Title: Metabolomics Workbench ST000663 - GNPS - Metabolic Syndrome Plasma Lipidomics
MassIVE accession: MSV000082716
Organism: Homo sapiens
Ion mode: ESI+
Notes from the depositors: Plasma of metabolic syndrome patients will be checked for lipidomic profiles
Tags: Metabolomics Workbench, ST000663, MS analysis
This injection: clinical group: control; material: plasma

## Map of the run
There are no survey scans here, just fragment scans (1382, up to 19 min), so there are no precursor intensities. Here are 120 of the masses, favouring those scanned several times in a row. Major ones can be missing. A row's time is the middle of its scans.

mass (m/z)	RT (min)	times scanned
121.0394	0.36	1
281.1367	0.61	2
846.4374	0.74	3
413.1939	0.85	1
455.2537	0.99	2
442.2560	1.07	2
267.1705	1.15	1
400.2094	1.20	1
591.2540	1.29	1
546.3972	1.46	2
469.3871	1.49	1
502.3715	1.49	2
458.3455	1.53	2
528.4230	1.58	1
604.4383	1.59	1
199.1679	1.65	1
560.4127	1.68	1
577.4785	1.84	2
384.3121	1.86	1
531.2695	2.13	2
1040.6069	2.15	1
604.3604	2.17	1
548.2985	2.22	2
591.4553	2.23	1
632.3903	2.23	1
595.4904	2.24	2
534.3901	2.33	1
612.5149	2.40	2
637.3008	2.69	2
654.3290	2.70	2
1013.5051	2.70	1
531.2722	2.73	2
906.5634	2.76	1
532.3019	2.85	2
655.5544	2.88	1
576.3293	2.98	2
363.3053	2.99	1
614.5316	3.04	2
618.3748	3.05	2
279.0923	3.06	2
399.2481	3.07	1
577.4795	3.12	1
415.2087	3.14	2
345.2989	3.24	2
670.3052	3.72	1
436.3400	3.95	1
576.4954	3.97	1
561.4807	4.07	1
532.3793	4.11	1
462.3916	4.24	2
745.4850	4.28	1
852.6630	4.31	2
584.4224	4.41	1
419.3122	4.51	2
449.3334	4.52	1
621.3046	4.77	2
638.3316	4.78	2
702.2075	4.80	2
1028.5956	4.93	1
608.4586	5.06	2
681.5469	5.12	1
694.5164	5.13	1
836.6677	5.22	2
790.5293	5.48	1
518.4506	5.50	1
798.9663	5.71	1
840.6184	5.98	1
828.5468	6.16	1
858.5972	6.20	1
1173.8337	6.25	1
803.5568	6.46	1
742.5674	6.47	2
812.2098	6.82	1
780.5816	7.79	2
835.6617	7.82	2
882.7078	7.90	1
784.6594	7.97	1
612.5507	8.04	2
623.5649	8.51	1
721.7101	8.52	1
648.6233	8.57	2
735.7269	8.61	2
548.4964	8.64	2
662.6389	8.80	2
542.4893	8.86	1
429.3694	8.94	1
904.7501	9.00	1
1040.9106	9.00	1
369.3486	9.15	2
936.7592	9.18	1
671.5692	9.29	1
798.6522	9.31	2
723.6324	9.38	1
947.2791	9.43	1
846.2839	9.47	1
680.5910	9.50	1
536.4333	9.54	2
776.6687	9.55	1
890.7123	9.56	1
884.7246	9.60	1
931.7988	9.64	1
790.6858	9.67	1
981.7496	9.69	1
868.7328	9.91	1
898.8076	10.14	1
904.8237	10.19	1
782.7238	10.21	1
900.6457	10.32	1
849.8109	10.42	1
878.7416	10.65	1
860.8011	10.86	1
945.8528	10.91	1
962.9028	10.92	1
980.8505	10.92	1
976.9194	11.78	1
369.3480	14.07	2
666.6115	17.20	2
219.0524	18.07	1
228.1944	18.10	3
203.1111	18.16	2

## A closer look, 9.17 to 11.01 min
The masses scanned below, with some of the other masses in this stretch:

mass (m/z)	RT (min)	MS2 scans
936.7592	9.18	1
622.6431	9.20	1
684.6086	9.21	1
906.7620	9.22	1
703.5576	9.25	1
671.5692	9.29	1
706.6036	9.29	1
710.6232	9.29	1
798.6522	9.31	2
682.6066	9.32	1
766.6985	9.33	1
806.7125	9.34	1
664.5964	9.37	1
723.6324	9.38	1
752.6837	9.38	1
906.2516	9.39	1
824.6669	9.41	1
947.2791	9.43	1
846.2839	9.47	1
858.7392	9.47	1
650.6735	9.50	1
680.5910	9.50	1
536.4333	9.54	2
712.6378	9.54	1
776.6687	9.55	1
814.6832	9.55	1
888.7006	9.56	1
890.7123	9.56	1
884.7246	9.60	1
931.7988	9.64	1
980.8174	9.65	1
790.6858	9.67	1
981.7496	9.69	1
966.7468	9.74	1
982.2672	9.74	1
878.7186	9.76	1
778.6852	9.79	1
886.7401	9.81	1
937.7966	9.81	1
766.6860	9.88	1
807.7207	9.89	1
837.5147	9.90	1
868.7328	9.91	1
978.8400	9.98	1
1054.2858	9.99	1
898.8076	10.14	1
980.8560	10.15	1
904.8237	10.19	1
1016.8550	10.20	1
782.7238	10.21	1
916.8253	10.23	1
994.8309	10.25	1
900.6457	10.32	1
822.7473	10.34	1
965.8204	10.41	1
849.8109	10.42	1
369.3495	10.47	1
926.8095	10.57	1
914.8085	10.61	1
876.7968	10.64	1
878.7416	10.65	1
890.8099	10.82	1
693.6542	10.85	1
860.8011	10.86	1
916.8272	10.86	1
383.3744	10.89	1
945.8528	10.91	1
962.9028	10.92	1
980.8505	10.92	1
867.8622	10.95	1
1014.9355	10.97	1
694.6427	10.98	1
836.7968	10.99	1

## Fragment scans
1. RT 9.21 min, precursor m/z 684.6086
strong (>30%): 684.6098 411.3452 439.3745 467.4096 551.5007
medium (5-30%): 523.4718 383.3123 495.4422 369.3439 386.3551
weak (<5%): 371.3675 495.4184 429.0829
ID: Lipid: TG 38:0 (C41H78O6, [M+NH4]+).
Peaks:
- 684.6098: C41H82NO6+ (precursor)
- 551.5007: C35H67O4+ loss of C6H15NO2
- 523.4718: C33H63O4+ loss of C8H19NO2
- 495.4422: C31H59O4+ loss of C10H23NO2
- 467.4096: C29H55O4+
- 439.3745: C27H51O4+
- 411.3452: C25H47O4+
- 383.3123: C23H43O4+
- 371.3675: C27H47+

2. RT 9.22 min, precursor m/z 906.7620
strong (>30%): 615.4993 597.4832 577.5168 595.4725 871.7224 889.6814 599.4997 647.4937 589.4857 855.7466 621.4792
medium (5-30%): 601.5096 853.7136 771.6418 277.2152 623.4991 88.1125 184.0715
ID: Ion formula probably C55H104NO8+. This scan alone may not settle the call.

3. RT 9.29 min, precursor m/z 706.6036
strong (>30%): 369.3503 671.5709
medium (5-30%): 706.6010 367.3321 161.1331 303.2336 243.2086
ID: [M+NH4]+ of CE 20:4;O, C47H76O3.
Peaks:
- 671.5709: C47H75O2+ loss of H2O + NH3
- 369.3503: C27H45+
- 243.2086: C18H27+
- 161.1331: C12H17+

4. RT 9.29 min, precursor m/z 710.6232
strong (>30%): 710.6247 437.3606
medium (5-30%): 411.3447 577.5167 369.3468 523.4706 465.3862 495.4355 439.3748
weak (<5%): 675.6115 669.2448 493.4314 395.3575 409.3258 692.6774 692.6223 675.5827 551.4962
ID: [M+NH4]+ of TG 40:1, C43H80O6 (rule-based lipid annotation). Sum composition; the individual chains are not resolved.
Peaks:
- 710.6247: C43H84NO6+ (precursor)
- 692.6223: C43H82NO5+ loss of H2O
- 675.6115: C43H81NO4+•
- 577.5167: C37H69O4+ loss of C6H15NO2
- 523.4706: C33H63O4+ loss of C10H21NO2
- 439.3748: C27H51O4+
- 437.3606: C27H49O4+
- 411.3447: C25H47O4+

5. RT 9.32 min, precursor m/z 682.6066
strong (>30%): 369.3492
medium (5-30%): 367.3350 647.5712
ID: [M+NH4]+ of CE 18:2;O, C45H76O3.
Peaks:
- 647.5712: C45H75O2+ loss of H2O + NH3
- 369.3492: C27H45+
- 367.3350: C27H43+

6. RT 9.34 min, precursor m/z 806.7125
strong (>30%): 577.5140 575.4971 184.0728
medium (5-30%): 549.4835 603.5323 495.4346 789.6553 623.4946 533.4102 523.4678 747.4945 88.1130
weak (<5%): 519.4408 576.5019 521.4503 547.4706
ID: Level 3: TG 47:2 | C50H92O6 | [M+NH4]+.
Peaks:
- 603.5323: C39H71O4+
- 577.5140: C37H69O4+
- 549.4835: C35H65O4+
- 547.4706: C35H63O4+
- 523.4678: C33H63O4+
- 519.4408: C33H59O4+
- 88.1130: C5H14N+

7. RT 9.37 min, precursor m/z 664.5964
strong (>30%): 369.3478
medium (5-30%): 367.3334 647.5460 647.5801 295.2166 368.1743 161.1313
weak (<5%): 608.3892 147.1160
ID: [M+NH4]+ of CE 18:3, C45H74O2 (rule-based lipid annotation).
Peaks:
- 367.3334: C27H43+
- 161.1313: C12H17+
- 147.1160: C11H15+

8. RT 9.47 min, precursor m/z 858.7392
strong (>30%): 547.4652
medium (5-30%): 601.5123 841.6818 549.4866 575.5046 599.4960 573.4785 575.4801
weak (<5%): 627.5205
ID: Ion formula probably C54H98NO6+. What was isolated is the M+2 isotope of that ion.

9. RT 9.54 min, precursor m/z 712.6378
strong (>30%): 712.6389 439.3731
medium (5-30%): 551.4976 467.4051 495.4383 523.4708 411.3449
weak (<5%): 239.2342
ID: [M+NH4]+ of TG 40:0, C43H82O6 (rule-based lipid annotation).
Peaks:
- 712.6389: C43H86NO6+ (precursor)
- 523.4708: C33H63O4+ loss of C10H23NO2
- 495.4383: C31H59O4+
- 467.4051: C29H55O4+
- 411.3449: C25H47O4+

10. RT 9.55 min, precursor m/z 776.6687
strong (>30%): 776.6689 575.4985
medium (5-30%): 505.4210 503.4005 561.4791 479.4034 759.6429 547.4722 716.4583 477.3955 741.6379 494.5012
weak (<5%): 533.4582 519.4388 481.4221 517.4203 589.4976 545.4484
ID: [M+NH4]+ of TG 45:3, C48H86O6 (rule-based lipid annotation).
Peaks:
- 776.6689: C48H90NO6+ (precursor)
- 759.6429: C48H87O6+ loss of NH3
- 741.6379: C48H85O5+ loss of H2O + NH3
- 575.4985: C37H67O4+
- 547.4722: C35H63O4+
- 533.4582: C34H61O4+
- 519.4388: C33H59O4+
- 517.4203: C33H57O4+
- 505.4210: C32H57O4+
- 481.4221: C30H57O4+
- 477.3955: C30H53O4+

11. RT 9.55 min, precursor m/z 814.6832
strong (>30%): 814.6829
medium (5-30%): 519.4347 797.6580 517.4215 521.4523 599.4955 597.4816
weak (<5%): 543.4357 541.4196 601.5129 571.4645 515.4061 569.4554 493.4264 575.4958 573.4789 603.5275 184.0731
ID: Lipid: TG 48:5 (C51H88O6, [M+NH4]+). Sum composition; the individual chains are not resolved.
Peaks:
- 814.6829: C51H92NO6+ (precursor)
- 797.6580: C51H89O6+ loss of NH3
- 569.4554: C37H61O4+
- 543.4357: C35H59O4+
- 521.4523: C33H61O4+
- 517.4215: C33H57O4+
- 515.4061: C33H55O4+

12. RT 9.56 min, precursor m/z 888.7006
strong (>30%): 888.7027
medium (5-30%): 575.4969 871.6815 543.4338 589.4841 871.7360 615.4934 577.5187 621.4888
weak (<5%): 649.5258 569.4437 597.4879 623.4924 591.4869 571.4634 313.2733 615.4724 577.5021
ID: Composition C57H94NO6+; not identified further.
Peaks:
- 888.7027: C57H94NO6+ (precursor)
- 871.6815: C57H91O6+ loss of NH3
- 649.5258: C39H71NO6+•
- 623.4924: C40H65NO4+•
- 621.4888: C41H65O4+
- 615.4934: C39H67O5+
- 615.4724: C42H63O3+
- 597.4879: C39H65O4+
- 591.4869: C36H65NO5+•
- 577.5187: C37H69O4+
- 569.4437: C36H59NO4+•
- 313.2733: C19H37O3+

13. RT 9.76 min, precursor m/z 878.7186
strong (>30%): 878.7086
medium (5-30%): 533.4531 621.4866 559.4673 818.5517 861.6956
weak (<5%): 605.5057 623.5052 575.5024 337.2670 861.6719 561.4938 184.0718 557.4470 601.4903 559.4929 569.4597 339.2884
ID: Ion formula probably C56H96NO6+.
Peaks:
- 861.6956: C56H93O6+ loss of NH3
- 623.5052: C41H67O4+
- 621.4866: C41H65O4+
- 575.5024: C37H67O4+
- 559.4929: C33H67O6+
- 559.4673: C36H63O4+
- 533.4531: C34H61O4+
- 339.2884: C21H39O3+

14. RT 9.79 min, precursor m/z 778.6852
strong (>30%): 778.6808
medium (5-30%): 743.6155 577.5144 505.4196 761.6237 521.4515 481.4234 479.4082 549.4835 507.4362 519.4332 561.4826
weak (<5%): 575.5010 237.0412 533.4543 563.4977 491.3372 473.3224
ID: [M+NH4]+ of TG 45:2, C48H88O6 (rule-based lipid annotation).
Peaks:
- 778.6808: C48H92NO6+ (precursor)
- 577.5144: C37H69O4+
- 575.5010: C37H67O4+
- 563.4977: C36H67O4+
- 561.4826: C36H65O4+
- 549.4835: C35H65O4+
- 533.4543: C34H61O4+
- 521.4515: C33H61O4+
- 507.4362: C32H59O4+
- 481.4234: C30H57O4+
- 479.4082: C30H55O4+

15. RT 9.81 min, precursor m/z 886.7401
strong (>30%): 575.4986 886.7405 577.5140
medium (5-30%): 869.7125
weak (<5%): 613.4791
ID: Ion formula probably C55H100NO7+.
Peaks:
- 886.7405: C55H100NO7+ (precursor)
- 613.4791: C39H65O5+
- 577.5140: C37H69O4+
- 575.4986: C37H67O4+

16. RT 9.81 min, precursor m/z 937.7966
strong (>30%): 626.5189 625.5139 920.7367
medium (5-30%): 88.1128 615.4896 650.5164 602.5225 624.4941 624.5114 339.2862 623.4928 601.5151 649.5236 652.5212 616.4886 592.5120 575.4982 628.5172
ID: Ion formula probably C60H106NO6+. What was isolated is the M+1 isotope of that ion.

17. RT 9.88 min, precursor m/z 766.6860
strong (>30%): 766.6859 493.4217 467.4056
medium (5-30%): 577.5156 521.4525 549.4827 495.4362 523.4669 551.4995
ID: Lipid: TG 44:1 (C47H88O6, [M+NH4]+).
Peaks:
- 766.6859: C47H92NO6+ (precursor)
- 577.5156: C37H69O4+ loss of C10H23NO2
- 551.4995: C35H67O4+
- 549.4827: C35H65O4+
- 523.4669: C33H63O4+
- 521.4525: C33H61O4+
- 495.4362: C31H59O4+
- 493.4217: C31H57O4+
- 467.4056: C29H55O4+

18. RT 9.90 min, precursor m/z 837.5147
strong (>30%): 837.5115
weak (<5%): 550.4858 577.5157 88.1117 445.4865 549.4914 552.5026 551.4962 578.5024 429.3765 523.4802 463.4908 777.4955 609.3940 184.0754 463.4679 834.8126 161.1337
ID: Mass differences fit C2H4O2 to 777.4955. Low-mass fragments fit 88.1117 C5H14N+.

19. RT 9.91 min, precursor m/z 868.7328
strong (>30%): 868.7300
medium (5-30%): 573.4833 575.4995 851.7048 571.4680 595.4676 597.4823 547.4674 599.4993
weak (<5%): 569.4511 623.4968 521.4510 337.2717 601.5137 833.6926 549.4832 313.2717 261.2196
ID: triacylglycerol; TG 52:6; C55H94O6; [M+NH4]+.
Peaks:
- 868.7300: C55H98NO6+ (precursor)
- 851.7048: C55H95O6+ loss of NH3
- 601.5137: C39H69O4+
- 599.4993: C39H67O4+
- 597.4823: C39H65O4+
- 595.4676: C39H63O4+
- 575.4995: C37H67O4+
- 573.4833: C37H65O4+
- 571.4680: C37H63O4+
- 569.4511: C37H61O4+
- 549.4832: C35H65O4+
- 547.4674: C35H63O4+
- 337.2717: C21H37O3+
- 313.2717: C19H37O3+
- 261.2196: C18H29O+

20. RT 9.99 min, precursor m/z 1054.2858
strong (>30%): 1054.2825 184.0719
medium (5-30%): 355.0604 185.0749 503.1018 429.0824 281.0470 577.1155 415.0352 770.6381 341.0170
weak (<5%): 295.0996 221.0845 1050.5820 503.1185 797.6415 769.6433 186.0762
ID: Reads as siloxane background ion. This scan alone may not settle the call.

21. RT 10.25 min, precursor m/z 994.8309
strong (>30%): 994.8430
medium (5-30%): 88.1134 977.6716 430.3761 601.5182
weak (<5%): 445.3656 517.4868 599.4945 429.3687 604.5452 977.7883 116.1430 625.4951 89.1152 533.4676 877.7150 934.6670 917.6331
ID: Low-mass fragments fit 116.1430 C7H18N+.

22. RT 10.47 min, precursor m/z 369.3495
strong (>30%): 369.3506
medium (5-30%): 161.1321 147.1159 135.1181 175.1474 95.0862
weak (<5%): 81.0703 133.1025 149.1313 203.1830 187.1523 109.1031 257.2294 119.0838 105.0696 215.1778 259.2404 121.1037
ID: Likely formula C27H48O2 ([M+H-2H2O]+, ion C27H45+). Class: Steroids and steroid derivatives.
Chance of each structure for C27H48O2 [M+H-2H2O]+:
- 0.13 5-beta-cholestan-3-beta,6-beta-diol, CC(C)CCCC(C)C1CCC2C3CC(O)C4CC(O)CCC4(C)C3CCC12C
- 0.06 CC(C)CCCC(C)C1CCC2C3CCC4CC(O)CC(O)C4(C)C3CCC12C
- 0.05 5beta-cholestane-3alpha,7alpha-diol, CC(C)CCCC(C)C1CCC2C3C(O)CC4CC(O)CCC4(C)C3CCC12C
- 0.05 5alpha-Hydroxycholesterol, CC(C)CCCC(C)C1CCC2C3CCC4(O)CC(O)CCC4(C)C3CCC12C
- 0.71 other
Peaks:
- 369.3506: C27H45+ (precursor)
- 259.2404: C19H31+ loss of C8H14
- 215.1778: C16H23+ loss of C11H22
- 175.1474: C13H19+ loss of C14H26
- 161.1321: C12H17+
- 149.1313: C11H17+
- 147.1159: C11H15+
- 105.0696: C8H9+
- 95.0862: C7H11+
- 81.0703: C6H9+

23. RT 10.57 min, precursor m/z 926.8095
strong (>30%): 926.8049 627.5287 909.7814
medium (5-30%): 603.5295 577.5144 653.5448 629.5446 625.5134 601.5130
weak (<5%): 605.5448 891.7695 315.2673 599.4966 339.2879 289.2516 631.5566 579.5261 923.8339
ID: Precursor ion composition C59H108NO6+; no structure assigned.
Peaks:
- 926.8049: C59H108NO6+ (precursor)
- 653.5448: C43H73O4+
- 629.5446: C41H73O4+
- 627.5287: C41H71O4+
- 625.5134: C41H69O4+
- 605.5448: C39H73O4+
- 603.5295: C39H71O4+
- 577.5144: C37H69O4+
- 339.2879: C21H39O3+
- 315.2673: C22H35O+
- 289.2516: C20H33O+

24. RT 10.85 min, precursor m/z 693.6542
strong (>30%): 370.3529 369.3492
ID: Ion formula probably C48H85O2+.

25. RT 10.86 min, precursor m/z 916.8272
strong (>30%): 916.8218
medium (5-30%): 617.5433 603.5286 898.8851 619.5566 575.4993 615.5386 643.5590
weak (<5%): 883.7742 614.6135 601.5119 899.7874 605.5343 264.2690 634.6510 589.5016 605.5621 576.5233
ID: Formula only (level 4): ion C58H110NO6+; adduct uncertain.
Peaks:
- 916.8218: C58H110NO6+ (precursor)
- 634.6510: C42H84NO2+
- 619.5566: C39H73NO4+•
- 575.4993: C37H67O4+
- 264.2690: C18H34N+

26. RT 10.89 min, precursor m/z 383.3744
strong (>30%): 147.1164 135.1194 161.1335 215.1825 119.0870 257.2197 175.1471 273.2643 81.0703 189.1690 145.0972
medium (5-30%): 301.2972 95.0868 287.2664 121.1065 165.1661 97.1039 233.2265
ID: Low-mass fragments fit 147.1164 C11H15+, 81.0703 C6H9+.

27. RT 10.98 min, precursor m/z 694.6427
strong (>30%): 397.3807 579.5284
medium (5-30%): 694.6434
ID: [M+NH4]+ of C47H80O2: SE 29:1/18:2, CCCCCC=CCC=CCCCCCCCC(=O)OC1CCC2(C)C(=CCC3C2CCC2(C)C(C(C)CCC(CC)C(C)C)CCC32)C1, or an isomer much like it.
Chance of each structure for C47H80O2 [M+NH4]+:
- 0.46 SE 29:1/18:2, CCCCCC=CCC=CCCCCCCCC(=O)OC1CCC2(C)C(=CCC3C2CCC2(C)C(C(C)CCC(CC)C(C)C)CCC32)C1
- 0.09 CCCCCC1CC1CC1CC1CCCCCCCC(=O)OC1CCC2(C)C(=CCC3C2CCC2(C)C(C(C)CCCC(C)C)CCC32)C1
- 0.45 other
Peaks:
- 694.6434: C47H84NO2+ (precursor)
- 397.3807: C29H49+

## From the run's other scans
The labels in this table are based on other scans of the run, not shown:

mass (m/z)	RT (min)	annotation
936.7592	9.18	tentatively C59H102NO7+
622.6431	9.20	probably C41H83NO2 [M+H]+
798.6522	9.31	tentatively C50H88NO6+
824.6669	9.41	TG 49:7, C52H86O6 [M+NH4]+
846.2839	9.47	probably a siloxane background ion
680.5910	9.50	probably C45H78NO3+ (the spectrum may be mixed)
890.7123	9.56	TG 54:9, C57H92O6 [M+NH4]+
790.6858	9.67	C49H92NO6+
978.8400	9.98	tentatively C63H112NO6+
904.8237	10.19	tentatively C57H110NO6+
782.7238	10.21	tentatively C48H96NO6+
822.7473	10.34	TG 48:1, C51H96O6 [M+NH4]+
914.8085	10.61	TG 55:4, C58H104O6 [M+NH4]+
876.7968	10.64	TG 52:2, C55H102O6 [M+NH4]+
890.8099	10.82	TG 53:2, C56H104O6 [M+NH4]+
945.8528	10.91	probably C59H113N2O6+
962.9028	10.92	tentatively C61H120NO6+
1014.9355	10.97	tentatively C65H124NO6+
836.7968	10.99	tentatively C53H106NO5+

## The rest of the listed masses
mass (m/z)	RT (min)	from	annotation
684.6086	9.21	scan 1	TG 38:0, C41H78O6 [M+NH4]+
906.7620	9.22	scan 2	tentatively C55H104NO8+
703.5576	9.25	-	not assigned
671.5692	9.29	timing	probably [M+H-H2O]+ of the molecule that gives 706.6036 (CE 20:4;O)
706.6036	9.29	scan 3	CE 20:4;O, C47H76O3 [M+NH4]+
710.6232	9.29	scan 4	TG 40:1, C43H80O6 [M+NH4]+
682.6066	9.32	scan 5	CE 18:2;O, C45H76O3 [M+NH4]+
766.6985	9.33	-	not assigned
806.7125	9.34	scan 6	TG 47:2, C50H92O6 [M+NH4]+
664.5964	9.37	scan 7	CE 18:3, C45H74O2 [M+NH4]+
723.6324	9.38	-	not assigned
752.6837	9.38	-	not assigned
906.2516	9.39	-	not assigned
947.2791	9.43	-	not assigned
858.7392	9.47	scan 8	perhaps an isotope peak of C54H98NO6+
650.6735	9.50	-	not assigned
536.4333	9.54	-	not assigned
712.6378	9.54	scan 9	TG 40:0, C43H82O6 [M+NH4]+
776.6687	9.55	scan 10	TG 45:3, C48H86O6 [M+NH4]+
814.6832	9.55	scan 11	TG 48:5, C51H88O6 [M+NH4]+
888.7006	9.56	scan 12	C57H94NO6+
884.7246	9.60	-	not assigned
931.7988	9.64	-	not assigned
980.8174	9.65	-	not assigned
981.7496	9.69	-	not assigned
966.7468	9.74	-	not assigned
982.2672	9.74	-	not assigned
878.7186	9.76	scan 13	tentatively C56H96NO6+
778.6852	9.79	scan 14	TG 45:2, C48H88O6 [M+NH4]+
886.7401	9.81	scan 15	tentatively C55H100NO7+
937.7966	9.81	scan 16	perhaps an isotope peak of C60H106NO6+
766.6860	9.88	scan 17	TG 44:1, C47H88O6 [M+NH4]+
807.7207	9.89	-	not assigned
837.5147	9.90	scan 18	not assigned
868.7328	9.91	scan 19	TG 52:6, C55H94O6 [M+NH4]+
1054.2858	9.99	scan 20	probably a siloxane background ion
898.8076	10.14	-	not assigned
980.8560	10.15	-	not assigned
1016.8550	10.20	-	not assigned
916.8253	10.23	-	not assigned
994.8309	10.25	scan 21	not assigned
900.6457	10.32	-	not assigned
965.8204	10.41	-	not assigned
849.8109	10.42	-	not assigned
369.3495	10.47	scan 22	probably C27H48O2 [M+H-2H2O]+
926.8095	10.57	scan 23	C59H108NO6+
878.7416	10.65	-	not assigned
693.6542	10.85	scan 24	tentatively C48H85O2+
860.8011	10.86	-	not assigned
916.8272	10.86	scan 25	C58H110NO6+
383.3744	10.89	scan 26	not assigned
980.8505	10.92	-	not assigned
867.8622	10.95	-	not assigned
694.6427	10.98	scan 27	SE 29:1/18:2 or an isomer, C47H80O2 [M+NH4]+

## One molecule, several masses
- At 9.29 min, 2 masses probably come from one molecule, CE 20:4;O (C47H76O3): 706.6036 [M+NH4]+ and 671.5692 [M+H-H2O]+.